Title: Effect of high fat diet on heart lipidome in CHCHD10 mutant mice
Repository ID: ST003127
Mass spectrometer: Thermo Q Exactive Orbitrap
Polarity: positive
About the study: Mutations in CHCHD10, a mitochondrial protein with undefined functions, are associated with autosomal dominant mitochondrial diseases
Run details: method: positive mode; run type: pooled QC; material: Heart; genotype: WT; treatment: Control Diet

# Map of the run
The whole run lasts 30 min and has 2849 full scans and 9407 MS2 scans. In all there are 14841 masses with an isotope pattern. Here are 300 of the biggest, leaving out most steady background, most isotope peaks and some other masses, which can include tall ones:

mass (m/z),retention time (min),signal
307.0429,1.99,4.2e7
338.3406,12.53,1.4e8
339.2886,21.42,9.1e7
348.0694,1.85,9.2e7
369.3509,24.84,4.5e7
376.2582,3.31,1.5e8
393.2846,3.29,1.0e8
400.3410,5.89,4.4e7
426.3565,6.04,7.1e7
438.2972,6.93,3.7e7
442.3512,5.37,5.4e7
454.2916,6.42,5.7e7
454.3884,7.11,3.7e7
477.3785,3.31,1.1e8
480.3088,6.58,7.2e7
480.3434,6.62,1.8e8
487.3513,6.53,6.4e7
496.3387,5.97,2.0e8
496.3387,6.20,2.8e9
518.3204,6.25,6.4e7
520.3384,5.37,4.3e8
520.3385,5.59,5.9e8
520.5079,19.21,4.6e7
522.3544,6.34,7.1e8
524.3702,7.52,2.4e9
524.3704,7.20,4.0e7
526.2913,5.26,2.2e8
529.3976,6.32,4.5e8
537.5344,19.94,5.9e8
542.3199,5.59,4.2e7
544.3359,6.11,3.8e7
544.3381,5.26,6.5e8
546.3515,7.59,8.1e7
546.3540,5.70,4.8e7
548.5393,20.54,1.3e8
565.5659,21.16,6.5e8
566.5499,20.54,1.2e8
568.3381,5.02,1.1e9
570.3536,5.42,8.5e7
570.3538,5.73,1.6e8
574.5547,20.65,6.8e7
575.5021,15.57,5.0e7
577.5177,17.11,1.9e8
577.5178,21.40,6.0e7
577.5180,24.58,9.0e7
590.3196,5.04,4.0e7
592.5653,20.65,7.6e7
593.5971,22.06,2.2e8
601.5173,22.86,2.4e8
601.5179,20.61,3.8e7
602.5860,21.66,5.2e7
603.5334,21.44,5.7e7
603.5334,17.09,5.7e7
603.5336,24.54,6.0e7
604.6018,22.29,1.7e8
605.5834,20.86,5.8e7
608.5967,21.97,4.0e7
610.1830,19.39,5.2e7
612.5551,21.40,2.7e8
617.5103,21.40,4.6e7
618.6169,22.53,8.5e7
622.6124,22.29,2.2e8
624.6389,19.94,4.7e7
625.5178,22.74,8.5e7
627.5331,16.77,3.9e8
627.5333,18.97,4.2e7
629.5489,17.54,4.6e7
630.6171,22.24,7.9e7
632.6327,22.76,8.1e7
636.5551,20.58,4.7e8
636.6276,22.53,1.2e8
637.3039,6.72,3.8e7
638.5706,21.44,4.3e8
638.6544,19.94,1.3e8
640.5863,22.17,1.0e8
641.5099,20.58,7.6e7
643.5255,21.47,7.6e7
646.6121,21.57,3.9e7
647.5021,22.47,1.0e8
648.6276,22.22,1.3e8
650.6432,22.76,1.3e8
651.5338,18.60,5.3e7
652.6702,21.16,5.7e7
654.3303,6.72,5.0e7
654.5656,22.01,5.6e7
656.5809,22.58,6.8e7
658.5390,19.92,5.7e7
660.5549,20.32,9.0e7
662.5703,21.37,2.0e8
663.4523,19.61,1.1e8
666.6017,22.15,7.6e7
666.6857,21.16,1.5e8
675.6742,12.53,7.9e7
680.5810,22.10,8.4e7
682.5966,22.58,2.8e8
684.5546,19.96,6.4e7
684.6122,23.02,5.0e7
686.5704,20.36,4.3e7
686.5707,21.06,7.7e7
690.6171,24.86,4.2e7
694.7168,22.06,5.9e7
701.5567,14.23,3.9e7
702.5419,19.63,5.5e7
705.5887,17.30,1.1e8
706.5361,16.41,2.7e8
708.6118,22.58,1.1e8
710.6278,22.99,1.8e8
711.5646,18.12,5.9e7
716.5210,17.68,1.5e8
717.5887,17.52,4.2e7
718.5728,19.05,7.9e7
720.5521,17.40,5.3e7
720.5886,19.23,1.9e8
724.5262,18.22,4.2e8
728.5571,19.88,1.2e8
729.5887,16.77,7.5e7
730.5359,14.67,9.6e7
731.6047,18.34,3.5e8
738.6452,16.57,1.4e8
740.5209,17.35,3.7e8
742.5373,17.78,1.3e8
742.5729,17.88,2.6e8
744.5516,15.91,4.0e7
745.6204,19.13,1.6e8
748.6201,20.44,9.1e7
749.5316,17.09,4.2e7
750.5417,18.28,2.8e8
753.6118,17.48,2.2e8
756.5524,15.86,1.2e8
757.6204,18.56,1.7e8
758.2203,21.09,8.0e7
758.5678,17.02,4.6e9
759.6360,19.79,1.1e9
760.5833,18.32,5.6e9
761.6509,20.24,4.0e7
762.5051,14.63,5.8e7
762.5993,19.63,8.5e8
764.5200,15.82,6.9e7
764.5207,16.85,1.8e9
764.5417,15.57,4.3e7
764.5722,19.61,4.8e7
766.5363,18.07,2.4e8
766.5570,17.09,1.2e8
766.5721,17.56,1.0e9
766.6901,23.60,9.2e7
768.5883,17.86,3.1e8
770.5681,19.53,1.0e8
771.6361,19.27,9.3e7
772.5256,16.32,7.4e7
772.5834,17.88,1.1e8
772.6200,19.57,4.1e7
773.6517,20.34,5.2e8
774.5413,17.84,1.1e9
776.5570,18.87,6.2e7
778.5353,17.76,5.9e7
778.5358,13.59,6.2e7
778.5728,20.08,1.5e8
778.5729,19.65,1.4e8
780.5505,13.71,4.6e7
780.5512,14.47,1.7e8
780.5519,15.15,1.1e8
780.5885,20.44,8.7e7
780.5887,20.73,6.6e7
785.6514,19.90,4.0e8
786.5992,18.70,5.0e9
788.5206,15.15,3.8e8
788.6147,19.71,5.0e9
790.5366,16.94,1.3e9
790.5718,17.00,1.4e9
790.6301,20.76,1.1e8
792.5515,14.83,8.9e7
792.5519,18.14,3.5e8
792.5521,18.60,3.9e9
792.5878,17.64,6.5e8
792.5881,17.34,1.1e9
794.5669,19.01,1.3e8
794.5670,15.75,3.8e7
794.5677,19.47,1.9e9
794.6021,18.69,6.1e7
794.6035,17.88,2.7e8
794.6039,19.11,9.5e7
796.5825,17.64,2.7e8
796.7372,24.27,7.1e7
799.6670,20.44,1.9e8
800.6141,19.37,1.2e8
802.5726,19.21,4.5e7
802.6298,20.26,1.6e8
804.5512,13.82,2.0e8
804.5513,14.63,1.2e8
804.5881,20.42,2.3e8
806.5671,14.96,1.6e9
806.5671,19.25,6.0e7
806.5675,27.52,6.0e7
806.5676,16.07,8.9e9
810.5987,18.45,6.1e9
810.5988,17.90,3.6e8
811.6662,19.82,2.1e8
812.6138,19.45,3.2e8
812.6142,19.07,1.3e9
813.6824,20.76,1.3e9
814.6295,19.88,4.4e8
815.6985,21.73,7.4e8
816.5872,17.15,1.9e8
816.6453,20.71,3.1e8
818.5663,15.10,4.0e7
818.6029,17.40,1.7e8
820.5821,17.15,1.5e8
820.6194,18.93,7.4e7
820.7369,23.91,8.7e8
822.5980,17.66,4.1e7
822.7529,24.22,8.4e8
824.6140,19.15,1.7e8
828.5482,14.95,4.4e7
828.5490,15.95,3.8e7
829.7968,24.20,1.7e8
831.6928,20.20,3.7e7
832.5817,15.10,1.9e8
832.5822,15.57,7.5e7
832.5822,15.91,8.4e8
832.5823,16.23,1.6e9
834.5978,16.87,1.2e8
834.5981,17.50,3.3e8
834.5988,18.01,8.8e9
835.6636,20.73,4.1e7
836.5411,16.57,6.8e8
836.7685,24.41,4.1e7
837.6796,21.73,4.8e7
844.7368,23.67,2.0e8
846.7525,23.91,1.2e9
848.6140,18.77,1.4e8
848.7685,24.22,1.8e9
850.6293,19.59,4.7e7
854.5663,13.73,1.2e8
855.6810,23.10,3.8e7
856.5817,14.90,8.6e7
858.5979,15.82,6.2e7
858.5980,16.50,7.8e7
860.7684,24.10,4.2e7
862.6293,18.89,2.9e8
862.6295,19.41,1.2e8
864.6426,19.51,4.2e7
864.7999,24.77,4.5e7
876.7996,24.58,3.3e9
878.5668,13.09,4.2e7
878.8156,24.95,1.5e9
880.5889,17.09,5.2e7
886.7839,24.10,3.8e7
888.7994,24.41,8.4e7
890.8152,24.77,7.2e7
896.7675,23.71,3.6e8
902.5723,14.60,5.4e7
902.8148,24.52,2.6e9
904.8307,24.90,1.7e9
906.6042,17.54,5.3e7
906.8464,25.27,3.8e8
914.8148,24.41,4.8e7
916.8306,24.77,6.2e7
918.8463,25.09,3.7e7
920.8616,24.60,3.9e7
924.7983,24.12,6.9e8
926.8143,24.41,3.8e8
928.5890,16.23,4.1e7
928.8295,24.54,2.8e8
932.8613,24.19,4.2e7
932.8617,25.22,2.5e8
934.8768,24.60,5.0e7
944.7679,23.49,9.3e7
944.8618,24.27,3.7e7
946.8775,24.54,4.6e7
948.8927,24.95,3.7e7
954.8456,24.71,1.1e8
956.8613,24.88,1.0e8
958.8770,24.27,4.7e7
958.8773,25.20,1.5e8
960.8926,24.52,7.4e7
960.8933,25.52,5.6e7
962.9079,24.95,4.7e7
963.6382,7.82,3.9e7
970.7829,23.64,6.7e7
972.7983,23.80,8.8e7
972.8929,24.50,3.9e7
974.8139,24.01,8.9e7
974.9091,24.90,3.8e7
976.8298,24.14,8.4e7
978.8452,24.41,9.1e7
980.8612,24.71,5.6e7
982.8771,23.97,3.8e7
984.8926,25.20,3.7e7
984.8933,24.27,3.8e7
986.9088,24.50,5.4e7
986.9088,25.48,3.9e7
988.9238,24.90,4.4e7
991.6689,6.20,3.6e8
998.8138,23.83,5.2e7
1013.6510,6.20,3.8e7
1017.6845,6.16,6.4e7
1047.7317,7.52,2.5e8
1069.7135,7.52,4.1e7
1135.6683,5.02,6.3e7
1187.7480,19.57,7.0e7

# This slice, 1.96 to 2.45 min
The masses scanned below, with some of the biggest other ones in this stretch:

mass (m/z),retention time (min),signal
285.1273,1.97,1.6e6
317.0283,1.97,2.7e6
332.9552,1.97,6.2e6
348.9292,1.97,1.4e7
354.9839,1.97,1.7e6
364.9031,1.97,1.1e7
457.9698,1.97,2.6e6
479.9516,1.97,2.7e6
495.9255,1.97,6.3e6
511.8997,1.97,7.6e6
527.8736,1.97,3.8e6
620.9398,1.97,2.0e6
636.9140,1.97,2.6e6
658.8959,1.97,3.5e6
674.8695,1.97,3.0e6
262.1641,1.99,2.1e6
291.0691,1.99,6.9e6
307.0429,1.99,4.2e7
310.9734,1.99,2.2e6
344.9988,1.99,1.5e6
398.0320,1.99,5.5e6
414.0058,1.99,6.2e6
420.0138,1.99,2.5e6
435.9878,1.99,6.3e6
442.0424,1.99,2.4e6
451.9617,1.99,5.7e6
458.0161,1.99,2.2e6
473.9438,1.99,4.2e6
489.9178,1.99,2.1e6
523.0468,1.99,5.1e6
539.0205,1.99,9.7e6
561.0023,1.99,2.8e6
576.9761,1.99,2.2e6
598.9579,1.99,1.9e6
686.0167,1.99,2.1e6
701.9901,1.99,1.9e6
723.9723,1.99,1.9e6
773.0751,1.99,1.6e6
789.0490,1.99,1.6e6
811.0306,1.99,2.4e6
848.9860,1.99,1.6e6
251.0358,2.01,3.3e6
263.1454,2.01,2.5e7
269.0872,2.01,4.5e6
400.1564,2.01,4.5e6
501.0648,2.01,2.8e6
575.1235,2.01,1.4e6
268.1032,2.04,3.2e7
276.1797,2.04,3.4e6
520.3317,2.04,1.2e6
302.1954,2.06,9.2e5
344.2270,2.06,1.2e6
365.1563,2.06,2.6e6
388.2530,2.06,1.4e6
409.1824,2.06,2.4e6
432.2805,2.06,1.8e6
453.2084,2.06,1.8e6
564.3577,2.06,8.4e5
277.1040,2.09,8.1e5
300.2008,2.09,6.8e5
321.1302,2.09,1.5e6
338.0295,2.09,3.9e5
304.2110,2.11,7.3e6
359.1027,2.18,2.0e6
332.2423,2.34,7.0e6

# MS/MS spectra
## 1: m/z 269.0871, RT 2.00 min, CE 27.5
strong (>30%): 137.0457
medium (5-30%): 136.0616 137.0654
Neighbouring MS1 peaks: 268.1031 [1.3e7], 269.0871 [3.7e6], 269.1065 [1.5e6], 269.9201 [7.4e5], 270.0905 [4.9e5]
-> Tentatively Inosine, O=c1nc[nH]c2c1ncn2C1OC(CO)C(O)C1O (C10H12N4O5, [M+H]+). (p = 0.68). Likely class: Purine nucleosides.
Chance of each structure for C10H12N4O5 [M+H]+: Inosine, O=c1nc[nH]c2c1ncn2C1OC(CO)C(O)C1O, p=0.68 | Allopurinol riboside, OCC1OC(n2ncc3c(O)ncnc32)C(O)C1O, p=0.12 | something else, p=0.20
Assigned peaks: m/z 137.0457 C5H5N4O+

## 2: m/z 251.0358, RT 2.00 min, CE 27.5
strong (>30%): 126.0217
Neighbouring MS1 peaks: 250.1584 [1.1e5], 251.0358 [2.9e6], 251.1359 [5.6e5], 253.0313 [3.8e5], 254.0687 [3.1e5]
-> Composition C4H15N2O6S2+; not identified further. (p = 0.94).
Assigned peaks: m/z 126.0217 C2H8NO3S+

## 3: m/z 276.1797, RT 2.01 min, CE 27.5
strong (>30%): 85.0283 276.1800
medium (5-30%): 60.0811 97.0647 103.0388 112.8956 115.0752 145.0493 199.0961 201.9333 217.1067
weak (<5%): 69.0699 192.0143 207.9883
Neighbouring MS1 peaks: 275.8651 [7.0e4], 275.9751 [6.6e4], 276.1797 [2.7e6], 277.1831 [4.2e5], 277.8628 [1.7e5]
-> acylcarnitine; CAR 6:0;O; C13H25NO5; [M+H]+.
Assigned peaks: m/z 276.1800 C13H26NO5+ precursor | m/z 217.1067 C10H17O5+ (loss of C3H9N) | m/z 199.0961 C10H15O4+ | m/z 145.0493 C6H9O4+ | m/z 115.0752 C6H11O2+ | m/z 103.0388 C4H7O3+ | m/z 97.0647 C6H9O+ | m/z 85.0283 C4H5O2+ | m/z 69.0699 C5H9+ | m/z 60.0811 C3H10N+

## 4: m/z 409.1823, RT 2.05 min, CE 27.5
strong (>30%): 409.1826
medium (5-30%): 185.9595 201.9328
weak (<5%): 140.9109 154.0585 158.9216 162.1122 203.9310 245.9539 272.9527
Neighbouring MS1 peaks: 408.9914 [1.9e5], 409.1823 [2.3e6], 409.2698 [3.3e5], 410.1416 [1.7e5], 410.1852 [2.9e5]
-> Composition C16H34KO9+; not identified further. This ion alone may not settle the call.

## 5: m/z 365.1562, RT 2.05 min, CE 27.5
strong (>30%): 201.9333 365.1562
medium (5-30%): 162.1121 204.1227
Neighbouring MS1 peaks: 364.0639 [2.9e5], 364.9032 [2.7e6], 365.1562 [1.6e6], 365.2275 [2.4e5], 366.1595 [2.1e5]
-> Composition C14H30KO8+; not identified further. This ion alone may not settle the call. Some main peaks are unassigned, so the spectrum may be mixed. The spectrum may be mixed.

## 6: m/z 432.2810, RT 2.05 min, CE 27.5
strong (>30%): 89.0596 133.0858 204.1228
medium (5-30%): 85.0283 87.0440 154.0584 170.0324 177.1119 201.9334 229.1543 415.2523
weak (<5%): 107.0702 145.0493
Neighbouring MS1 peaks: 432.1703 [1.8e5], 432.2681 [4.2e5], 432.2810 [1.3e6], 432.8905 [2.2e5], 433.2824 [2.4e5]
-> Composition C18H42NO10+; not identified further. (p = 0.93). Likely class: Organooxygen compounds. This scan alone may not settle the call.
Assigned peaks: m/z 415.2523 C18H39O10+ (loss of NH3) | m/z 204.1228 C9H18NO4+ | m/z 177.1119 C8H17O4+ | m/z 145.0493 C6H9O4+ | m/z 133.0858 C6H13O3+ | m/z 107.0702 C4H11O3+ | m/z 89.0596 C4H9O2+ | m/z 87.0440 C4H7O2+ | m/z 85.0283 C4H5O2+

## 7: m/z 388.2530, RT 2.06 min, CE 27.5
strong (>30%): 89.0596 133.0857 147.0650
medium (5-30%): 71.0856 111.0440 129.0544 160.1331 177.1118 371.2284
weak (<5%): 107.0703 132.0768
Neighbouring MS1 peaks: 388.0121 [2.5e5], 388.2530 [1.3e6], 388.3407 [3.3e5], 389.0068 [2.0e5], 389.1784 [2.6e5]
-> [M+NH4]+ of C16H34O9; probably Octaethylene glycol, OCCOCCOCCOCCOCCOCCOCCOCCO or a near isomer. (p = 0.79). Likely class: Organooxygen compounds.
Chance of each structure for C16H34O9 [M+NH4]+: Octaethylene glycol, OCCOCCOCCOCCOCCOCCOCCOCCO, p=0.43 | something else, p=0.57
Assigned peaks: m/z 371.2284 C16H35O9+ (loss of NH3) | m/z 177.1118 C8H17O4+ | m/z 160.1331 C8H18NO2+ | m/z 147.0650 C6H11O4+ | m/z 133.0857 C6H13O3+ | m/z 129.0544 C6H9O3+ | m/z 111.0440 C6H7O2+ | m/z 107.0703 C4H11O3+ | m/z 89.0596 C4H9O2+ | m/z 71.0856 C5H11+

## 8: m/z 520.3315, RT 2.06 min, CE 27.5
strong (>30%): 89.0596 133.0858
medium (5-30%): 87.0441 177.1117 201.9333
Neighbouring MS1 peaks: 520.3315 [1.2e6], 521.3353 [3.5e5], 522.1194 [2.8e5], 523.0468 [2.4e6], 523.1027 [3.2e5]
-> Putatively undecaethylene glycol (C22H46O12, [M+NH4]+): OCCOCCOCCOCCOCCOCCOCCOCCOCCOCCOCCO.
Assigned peaks: m/z 177.1117 C8H17O4+ | m/z 133.0858 C6H13O3+ | m/z 89.0596 C4H9O2+ | m/z 87.0441 C4H7O2+

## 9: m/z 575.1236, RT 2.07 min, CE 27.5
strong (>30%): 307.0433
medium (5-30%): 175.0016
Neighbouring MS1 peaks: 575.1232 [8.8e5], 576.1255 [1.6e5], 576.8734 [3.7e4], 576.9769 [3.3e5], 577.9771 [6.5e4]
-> Appears at about the same time as scan 1, and the two masses fit one molecule, C10H12N4O5, as [M+H]+ there and [2M+K]+ here. From this scan alone: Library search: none. No confident formula.

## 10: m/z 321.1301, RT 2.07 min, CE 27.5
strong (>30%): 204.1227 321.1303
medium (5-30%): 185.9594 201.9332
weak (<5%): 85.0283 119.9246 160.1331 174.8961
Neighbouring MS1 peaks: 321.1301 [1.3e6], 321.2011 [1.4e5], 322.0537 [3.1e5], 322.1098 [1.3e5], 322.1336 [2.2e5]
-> Composition C12H26KO7+; not identified further. This ion alone may not settle the call.

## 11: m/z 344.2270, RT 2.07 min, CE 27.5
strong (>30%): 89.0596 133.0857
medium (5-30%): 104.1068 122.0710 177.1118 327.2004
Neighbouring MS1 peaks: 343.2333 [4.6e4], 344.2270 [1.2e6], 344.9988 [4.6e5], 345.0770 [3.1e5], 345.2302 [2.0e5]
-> Best structure, with high confidence: heptaethylene glycol, OCCOCCOCCOCCOCCOCCOCCO (C14H30O8, [M+NH4]+). (p = 0.95). Likely class: Organooxygen compounds.
Chance of each structure for C14H30O8 [M+NH4]+: heptaethylene glycol, OCCOCCOCCOCCOCCOCCOCCO, p=0.95 | something else, p=0.05
Assigned peaks: m/z 327.2004 C14H31O8+ (loss of NH3) | m/z 177.1118 C8H17O4+ | m/z 133.0857 C6H13O3+ | m/z 89.0596 C4H9O2+

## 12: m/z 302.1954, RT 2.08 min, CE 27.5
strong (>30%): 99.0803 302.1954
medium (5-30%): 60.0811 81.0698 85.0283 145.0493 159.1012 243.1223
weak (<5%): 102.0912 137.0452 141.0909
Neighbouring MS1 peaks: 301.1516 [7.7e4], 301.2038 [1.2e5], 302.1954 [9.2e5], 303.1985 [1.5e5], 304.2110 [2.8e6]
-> Likely formula C15H27NO5 ([M+H]+, ion C15H28NO5+). (p = 0.92).
Chance of each structure for C15H27NO5 [M+H]+: CC1CCCC(CC(=O)OC(CC(=O)[O-])C[N+](C)(C)C)O1 (in silico), p=0.12 | CCC1CCC(CC(=O)OC(CC(=O)[O-])C[N+](C)(C)C)O1 (in silico), p=0.03 | something else, p=0.85
Assigned peaks: m/z 302.1954 C15H28NO5+ precursor | m/z 243.1223 C12H19O5+ (loss of C3H9N) | m/z 159.1012 C8H15O3+ | m/z 145.0493 C6H9O4+ | m/z 141.0909 C8H13O2+ | m/z 137.0452 C4H9O5+ | m/z 102.0912 C5H12NO+ | m/z 99.0803 C6H11O+ | m/z 85.0283 C4H5O2+ | m/z 81.0698 C6H9+ | m/z 60.0811 C3H10N+

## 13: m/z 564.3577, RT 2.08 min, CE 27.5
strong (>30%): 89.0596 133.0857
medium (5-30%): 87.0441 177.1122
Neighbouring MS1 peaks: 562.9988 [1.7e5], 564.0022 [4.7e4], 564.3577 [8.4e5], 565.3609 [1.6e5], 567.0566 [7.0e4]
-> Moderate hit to dodecaethylene glycol, OCCOCCOCCOCCOCCOCCOCCOCCOCCOCCOCCOCCO; C24H50O13 as [M+NH4]+. The formula is firmer than the structure.
Assigned peaks: m/z 177.1122 C8H17O4+ | m/z 133.0857 C6H13O3+ | m/z 89.0596 C4H9O2+ | m/z 87.0441 C4H7O2+

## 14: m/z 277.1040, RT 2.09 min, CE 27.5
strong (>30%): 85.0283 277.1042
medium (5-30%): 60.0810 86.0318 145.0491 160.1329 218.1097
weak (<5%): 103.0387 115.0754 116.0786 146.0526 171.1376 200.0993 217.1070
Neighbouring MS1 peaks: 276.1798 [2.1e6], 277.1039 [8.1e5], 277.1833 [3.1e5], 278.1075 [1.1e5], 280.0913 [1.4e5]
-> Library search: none. No confident formula. By mass alone: 160.1329 C8H18NO2+, 115.0754 C6H11O2+, 103.0387 C4H7O3+, 85.0283 C4H5O2+, 60.0810 C3H10N+. Commonly read as 85.0283 (the acylcarnitine marker), though other structures fit.

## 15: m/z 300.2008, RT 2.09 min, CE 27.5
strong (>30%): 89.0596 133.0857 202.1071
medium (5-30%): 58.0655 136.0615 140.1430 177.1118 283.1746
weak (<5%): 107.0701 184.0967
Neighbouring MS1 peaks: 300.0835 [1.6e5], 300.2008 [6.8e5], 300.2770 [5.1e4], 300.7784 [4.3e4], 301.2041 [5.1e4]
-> Composition C12H30NO7+; not identified further. (p = 1.00). Likely class: Organooxygen compounds.
Assigned peaks: m/z 283.1746 C12H27O7+ (loss of NH3) | m/z 202.1071 C9H16NO4+ | m/z 184.0967 C9H14NO3+ | m/z 133.0857 C6H13O3+ | m/z 107.0701 C4H11O3+ | m/z 89.0596 C4H9O2+

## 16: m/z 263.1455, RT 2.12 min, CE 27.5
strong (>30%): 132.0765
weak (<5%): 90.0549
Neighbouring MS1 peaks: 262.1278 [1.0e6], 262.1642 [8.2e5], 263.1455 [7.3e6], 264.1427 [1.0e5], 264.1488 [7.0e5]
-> Composition C8H19N6O4+; not identified further. (p = 1.00).
Assigned peaks: m/z 132.0765 C4H10N3O2+ | m/z 90.0549 C3H8NO2+

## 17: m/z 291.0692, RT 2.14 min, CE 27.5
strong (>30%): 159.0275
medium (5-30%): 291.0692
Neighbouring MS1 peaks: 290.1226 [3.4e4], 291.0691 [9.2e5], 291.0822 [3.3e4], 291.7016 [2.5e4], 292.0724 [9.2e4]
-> Elutes with scan 1, and the two masses fit one molecule, C10H12N4O5, as [M+H]+ there and [M+Na]+ here. [M+Na]+ of C10H12N4O5, probably Inosine, O=c1nc[nH]c2c1ncn2C1OC(CO)C(O)C1O. (p = 0.74). Likely class: Purine nucleosides.
Chance of each structure for C10H12N4O5 [M+Na]+: Inosine, O=c1nc[nH]c2c1ncn2C1OC(CO)C(O)C1O, p=0.74 | Allopurinol riboside, OCC1OC(n2ncc3c(O)ncnc32)C(O)C1O, p=0.04 | something else, p=0.22
Assigned peaks: m/z 291.0692 C10H12N4NaO5+ precursor | m/z 159.0275 C5H4N4NaO+

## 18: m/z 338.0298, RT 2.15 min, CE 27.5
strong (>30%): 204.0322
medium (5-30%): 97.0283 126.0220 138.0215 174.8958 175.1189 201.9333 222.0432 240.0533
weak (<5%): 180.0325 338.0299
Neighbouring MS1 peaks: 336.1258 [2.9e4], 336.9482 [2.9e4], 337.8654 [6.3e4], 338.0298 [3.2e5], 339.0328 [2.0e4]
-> Likely formula C7H16NO10PS ([M+H]+, ion C7H17NO10PS+). Some main peaks are unassigned, so the spectrum may be mixed.

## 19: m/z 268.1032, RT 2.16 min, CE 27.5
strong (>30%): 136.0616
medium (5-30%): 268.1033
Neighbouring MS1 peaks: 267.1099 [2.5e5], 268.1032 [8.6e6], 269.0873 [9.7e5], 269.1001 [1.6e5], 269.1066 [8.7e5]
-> Best structure, with high confidence: Adenosine, Nc1ncnc2c1ncn2C1OC(CO)C(O)C1O (C10H13N5O4, [M+H]+). (p = 0.90).
Chance of each structure for C10H13N5O4 [M+H]+: Adenosine, Nc1ncnc2c1ncn2C1OC(CO)C(O)C1O, p=0.90 | something else, p=0.10
Assigned peaks: m/z 268.1033 C10H14N5O4+ precursor | m/z 136.0616 C5H6N5+ protonated adenine

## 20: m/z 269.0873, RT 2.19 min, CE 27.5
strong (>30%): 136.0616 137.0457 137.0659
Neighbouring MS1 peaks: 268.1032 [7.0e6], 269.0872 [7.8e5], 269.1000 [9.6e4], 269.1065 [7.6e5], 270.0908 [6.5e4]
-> Appears at about the same time as scan 17, and together they fit one molecule, C10H12N4O5, as [M+Na]+ there and [M+H]+ here. Tentatively Inosine, O=c1nc[nH]c2c1ncn2C1OC(CO)C(O)C1O (C10H12N4O5, [M+H]+). (p = 0.68) Likely class: Purine nucleosides. The spectrum may be mixed.
Chance of each structure for C10H12N4O5 [M+H]+: Inosine, O=c1nc[nH]c2c1ncn2C1OC(CO)C(O)C1O, p=0.68 | Allopurinol riboside, OCC1OC(n2ncc3c(O)ncnc32)C(O)C1O, p=0.12 | something else, p=0.20
Assigned peaks: m/z 137.0457 C5H5N4O+

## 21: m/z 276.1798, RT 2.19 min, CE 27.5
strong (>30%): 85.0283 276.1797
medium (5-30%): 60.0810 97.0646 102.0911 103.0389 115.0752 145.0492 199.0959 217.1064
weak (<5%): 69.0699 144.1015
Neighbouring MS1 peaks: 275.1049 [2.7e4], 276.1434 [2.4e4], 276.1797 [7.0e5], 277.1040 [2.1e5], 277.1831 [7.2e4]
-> Lipid: CAR 6:0;O (C13H25NO5, [M+H]+). Only the carbons, unsaturation and extra oxygens of the chain are known.
Assigned peaks: m/z 276.1797 C13H26NO5+ precursor | m/z 217.1064 C10H17O5+ (loss of C3H9N) | m/z 199.0959 C10H15O4+ | m/z 145.0492 C6H9O4+ | m/z 144.1015 C7H14NO2+ | m/z 115.0752 C6H11O2+ | m/z 103.0389 C4H7O3+ | m/z 102.0911 C5H12NO+ | m/z 97.0646 C6H9O+ | m/z 85.0283 C4H5O2+ | m/z 69.0699 C5H9+ | m/z 60.0810 C3H10N+

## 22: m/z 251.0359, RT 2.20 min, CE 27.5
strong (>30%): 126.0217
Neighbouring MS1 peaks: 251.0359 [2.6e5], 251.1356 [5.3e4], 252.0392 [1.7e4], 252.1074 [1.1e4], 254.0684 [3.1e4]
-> Ion formula probably C4H15N2O6S2+. (p = 0.81).
Assigned peaks: m/z 126.0217 C2H8NO3S+

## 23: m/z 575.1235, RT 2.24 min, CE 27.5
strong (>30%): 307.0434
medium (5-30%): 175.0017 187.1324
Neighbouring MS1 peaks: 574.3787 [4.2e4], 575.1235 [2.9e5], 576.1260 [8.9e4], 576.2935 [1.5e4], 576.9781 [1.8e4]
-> Comes out with scan 17, and together they fit one molecule, C10H12N4O5, as [M+Na]+ there and [2M+K]+ here. Going by this scan only: The ion is best explained as C23H27O17+.
Assigned peaks: m/z 307.0434 C14H11O8+ | m/z 187.1324 C10H19O3+

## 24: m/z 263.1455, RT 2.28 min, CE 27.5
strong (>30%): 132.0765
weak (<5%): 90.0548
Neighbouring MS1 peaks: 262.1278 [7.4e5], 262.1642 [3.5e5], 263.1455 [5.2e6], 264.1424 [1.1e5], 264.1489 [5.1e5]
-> Composition C8H19N6O4+; not identified further. (p = 1.00). Likely class: Carboxylic acids and derivatives.
Assigned peaks: m/z 132.0765 C4H10N3O2+ | m/z 90.0548 C3H8NO2+

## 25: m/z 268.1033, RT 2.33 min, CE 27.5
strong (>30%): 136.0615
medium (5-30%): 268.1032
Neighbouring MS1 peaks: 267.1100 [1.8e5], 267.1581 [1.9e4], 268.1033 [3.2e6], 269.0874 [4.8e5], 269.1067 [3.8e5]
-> Best structure, with high confidence: Adenosine, Nc1ncnc2c1ncn2C1OC(CO)C(O)C1O (C10H13N5O4, [M+H]+). (p = 0.90). Likely class: Purine nucleosides.
Chance of each structure for C10H13N5O4 [M+H]+: Adenosine, Nc1ncnc2c1ncn2C1OC(CO)C(O)C1O, p=0.90 | something else, p=0.10
Assigned peaks: m/z 268.1032 C10H14N5O4+ precursor | m/z 136.0615 C5H6N5+ protonated adenine

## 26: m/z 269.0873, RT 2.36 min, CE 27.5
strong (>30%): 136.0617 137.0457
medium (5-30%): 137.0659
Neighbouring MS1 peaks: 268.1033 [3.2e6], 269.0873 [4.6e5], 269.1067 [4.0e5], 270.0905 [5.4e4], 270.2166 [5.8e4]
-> This mass peaks at the same time as that of scan 17, and the two masses fit one molecule, C10H12N4O5, as [M+Na]+ there and [M+H]+ here. Tentatively Inosine, O=c1nc[nH]c2c1ncn2C1OC(CO)C(O)C1O (C10H12N4O5, [M+H]+). (p = 0.68) Likely class: Purine nucleosides. The spectrum may be mixed.
Chance of each structure for C10H12N4O5 [M+H]+: Inosine, O=c1nc[nH]c2c1ncn2C1OC(CO)C(O)C1O, p=0.68 | Allopurinol riboside, OCC1OC(n2ncc3c(O)ncnc32)C(O)C1O, p=0.12 | something else, p=0.20
Assigned peaks: m/z 137.0457 C5H5N4O+

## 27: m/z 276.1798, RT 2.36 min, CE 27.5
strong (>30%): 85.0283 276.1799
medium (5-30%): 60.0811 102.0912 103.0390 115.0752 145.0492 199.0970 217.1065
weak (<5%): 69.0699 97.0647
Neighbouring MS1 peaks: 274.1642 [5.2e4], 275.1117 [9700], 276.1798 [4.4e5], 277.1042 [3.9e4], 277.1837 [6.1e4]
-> acylcarnitine; CAR 6:0;O; C13H25NO5; [M+H]+.
Assigned peaks: m/z 276.1799 C13H26NO5+ precursor | m/z 217.1065 C10H17O5+ (loss of C3H9N) | m/z 199.0970 C10H15O4+ | m/z 145.0492 C6H9O4+ | m/z 115.0752 C6H11O2+ | m/z 103.0390 C4H7O3+ | m/z 102.0912 C5H12NO+ | m/z 97.0647 C6H9O+ | m/z 85.0283 C4H5O2+ | m/z 69.0699 C5H9+ | m/z 60.0811 C3H10N+

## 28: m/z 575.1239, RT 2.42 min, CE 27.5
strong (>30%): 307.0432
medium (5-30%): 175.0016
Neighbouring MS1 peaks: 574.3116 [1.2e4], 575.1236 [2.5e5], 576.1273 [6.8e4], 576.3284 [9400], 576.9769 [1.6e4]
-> This mass peaks at the same time as that of scan 17, and together they fit one molecule, C10H12N4O5, as [M+Na]+ there and [2M+K]+ here. From this scan alone: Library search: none. No confident formula.

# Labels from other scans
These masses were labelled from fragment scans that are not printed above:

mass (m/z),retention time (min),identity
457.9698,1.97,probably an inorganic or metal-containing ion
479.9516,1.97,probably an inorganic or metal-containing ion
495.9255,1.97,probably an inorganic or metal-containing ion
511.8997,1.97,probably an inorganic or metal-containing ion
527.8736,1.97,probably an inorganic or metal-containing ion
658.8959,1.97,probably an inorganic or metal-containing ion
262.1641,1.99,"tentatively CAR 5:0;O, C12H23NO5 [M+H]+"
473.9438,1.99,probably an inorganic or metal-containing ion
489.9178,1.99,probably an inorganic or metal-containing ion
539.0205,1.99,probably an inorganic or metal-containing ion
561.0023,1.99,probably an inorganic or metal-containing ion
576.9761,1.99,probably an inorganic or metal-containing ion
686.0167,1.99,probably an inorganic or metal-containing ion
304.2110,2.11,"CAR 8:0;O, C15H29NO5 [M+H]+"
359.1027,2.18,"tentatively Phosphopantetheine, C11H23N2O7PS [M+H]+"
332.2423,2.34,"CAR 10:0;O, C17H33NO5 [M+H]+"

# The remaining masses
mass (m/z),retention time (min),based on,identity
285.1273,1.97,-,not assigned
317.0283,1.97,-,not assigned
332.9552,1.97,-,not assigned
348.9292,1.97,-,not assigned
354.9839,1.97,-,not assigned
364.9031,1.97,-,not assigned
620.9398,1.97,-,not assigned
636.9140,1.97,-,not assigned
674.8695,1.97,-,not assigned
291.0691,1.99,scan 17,"likely Inosine, C10H12N4O5 [M+Na]+"
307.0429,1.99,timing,probably [M+K]+ of the molecule that gives 291.0691 (likely Inosine)
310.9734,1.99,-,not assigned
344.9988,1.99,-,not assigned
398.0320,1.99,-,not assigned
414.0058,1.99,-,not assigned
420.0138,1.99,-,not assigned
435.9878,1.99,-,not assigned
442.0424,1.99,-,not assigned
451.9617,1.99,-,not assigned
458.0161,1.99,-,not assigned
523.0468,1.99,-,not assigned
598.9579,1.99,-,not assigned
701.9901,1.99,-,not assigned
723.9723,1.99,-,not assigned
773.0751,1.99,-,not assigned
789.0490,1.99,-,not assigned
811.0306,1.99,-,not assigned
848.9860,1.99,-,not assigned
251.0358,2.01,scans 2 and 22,C4H15N2O6S2+
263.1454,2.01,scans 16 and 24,C8H19N6O4+
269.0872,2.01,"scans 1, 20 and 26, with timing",probably [M+H]+ of the molecule that gives 291.0691 (likely Inosine)
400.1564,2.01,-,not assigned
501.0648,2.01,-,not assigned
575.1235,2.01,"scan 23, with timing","C23H27O17+, though it may just be [2M+K]+ of the molecule that gives 291.0691 (likely Inosine)"
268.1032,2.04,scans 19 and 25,"Adenosine, C10H13N5O4 [M+H]+"
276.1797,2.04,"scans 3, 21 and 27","CAR 6:0;O, C13H25NO5 [M+H]+"
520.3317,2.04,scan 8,"putatively undecaethylene glycol, C22H46O12 [M+NH4]+, usually a lab contaminant"
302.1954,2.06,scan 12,probably C15H27NO5 [M+H]+
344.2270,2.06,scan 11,"heptaethylene glycol, C14H30O8 [M+NH4]+, usually a lab contaminant"
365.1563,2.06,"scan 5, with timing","probably [M+K]+ of the molecule that gives 344.2270 (heptaethylene glycol), usually a lab contaminant"
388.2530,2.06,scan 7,"likely Octaethylene glycol or an isomer, C16H34O9 [M+NH4]+, usually a lab contaminant"
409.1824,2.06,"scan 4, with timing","probably [M+K]+ of the molecule that gives 388.2530 (likely Octaethylene glycol or an isomer), usually a lab contaminant"
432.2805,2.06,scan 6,probably C18H42NO10+
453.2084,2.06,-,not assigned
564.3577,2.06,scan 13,"tentatively dodecaethylene glycol or an isomer, C24H50O13 [M+NH4]+, usually a lab contaminant"
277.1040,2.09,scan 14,not assigned
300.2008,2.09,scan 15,C12H30NO7+
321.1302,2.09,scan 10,probably C12H26KO7+
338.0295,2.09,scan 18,probably C7H16NO10PS [M+H]+ (the spectrum may be mixed)

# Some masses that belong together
- At 1.99 min, 3 masses probably come from one molecule, likely Inosine (C10H12N4O5): 291.0691 [M+Na]+, 269.0872 [M+H]+ and 307.0429 [M+K]+.
- At 2.06 min, 2 masses probably come from one molecule, likely Octaethylene glycol or an isomer (C16H34O9), usually a lab contaminant: 388.2530 [M+NH4]+ and 409.1824 [M+K]+.
- At 2.06 min, 2 masses probably come from one molecule, heptaethylene glycol (C14H30O8), usually a lab contaminant: 344.2270 [M+NH4]+ and 365.1563 [M+K]+.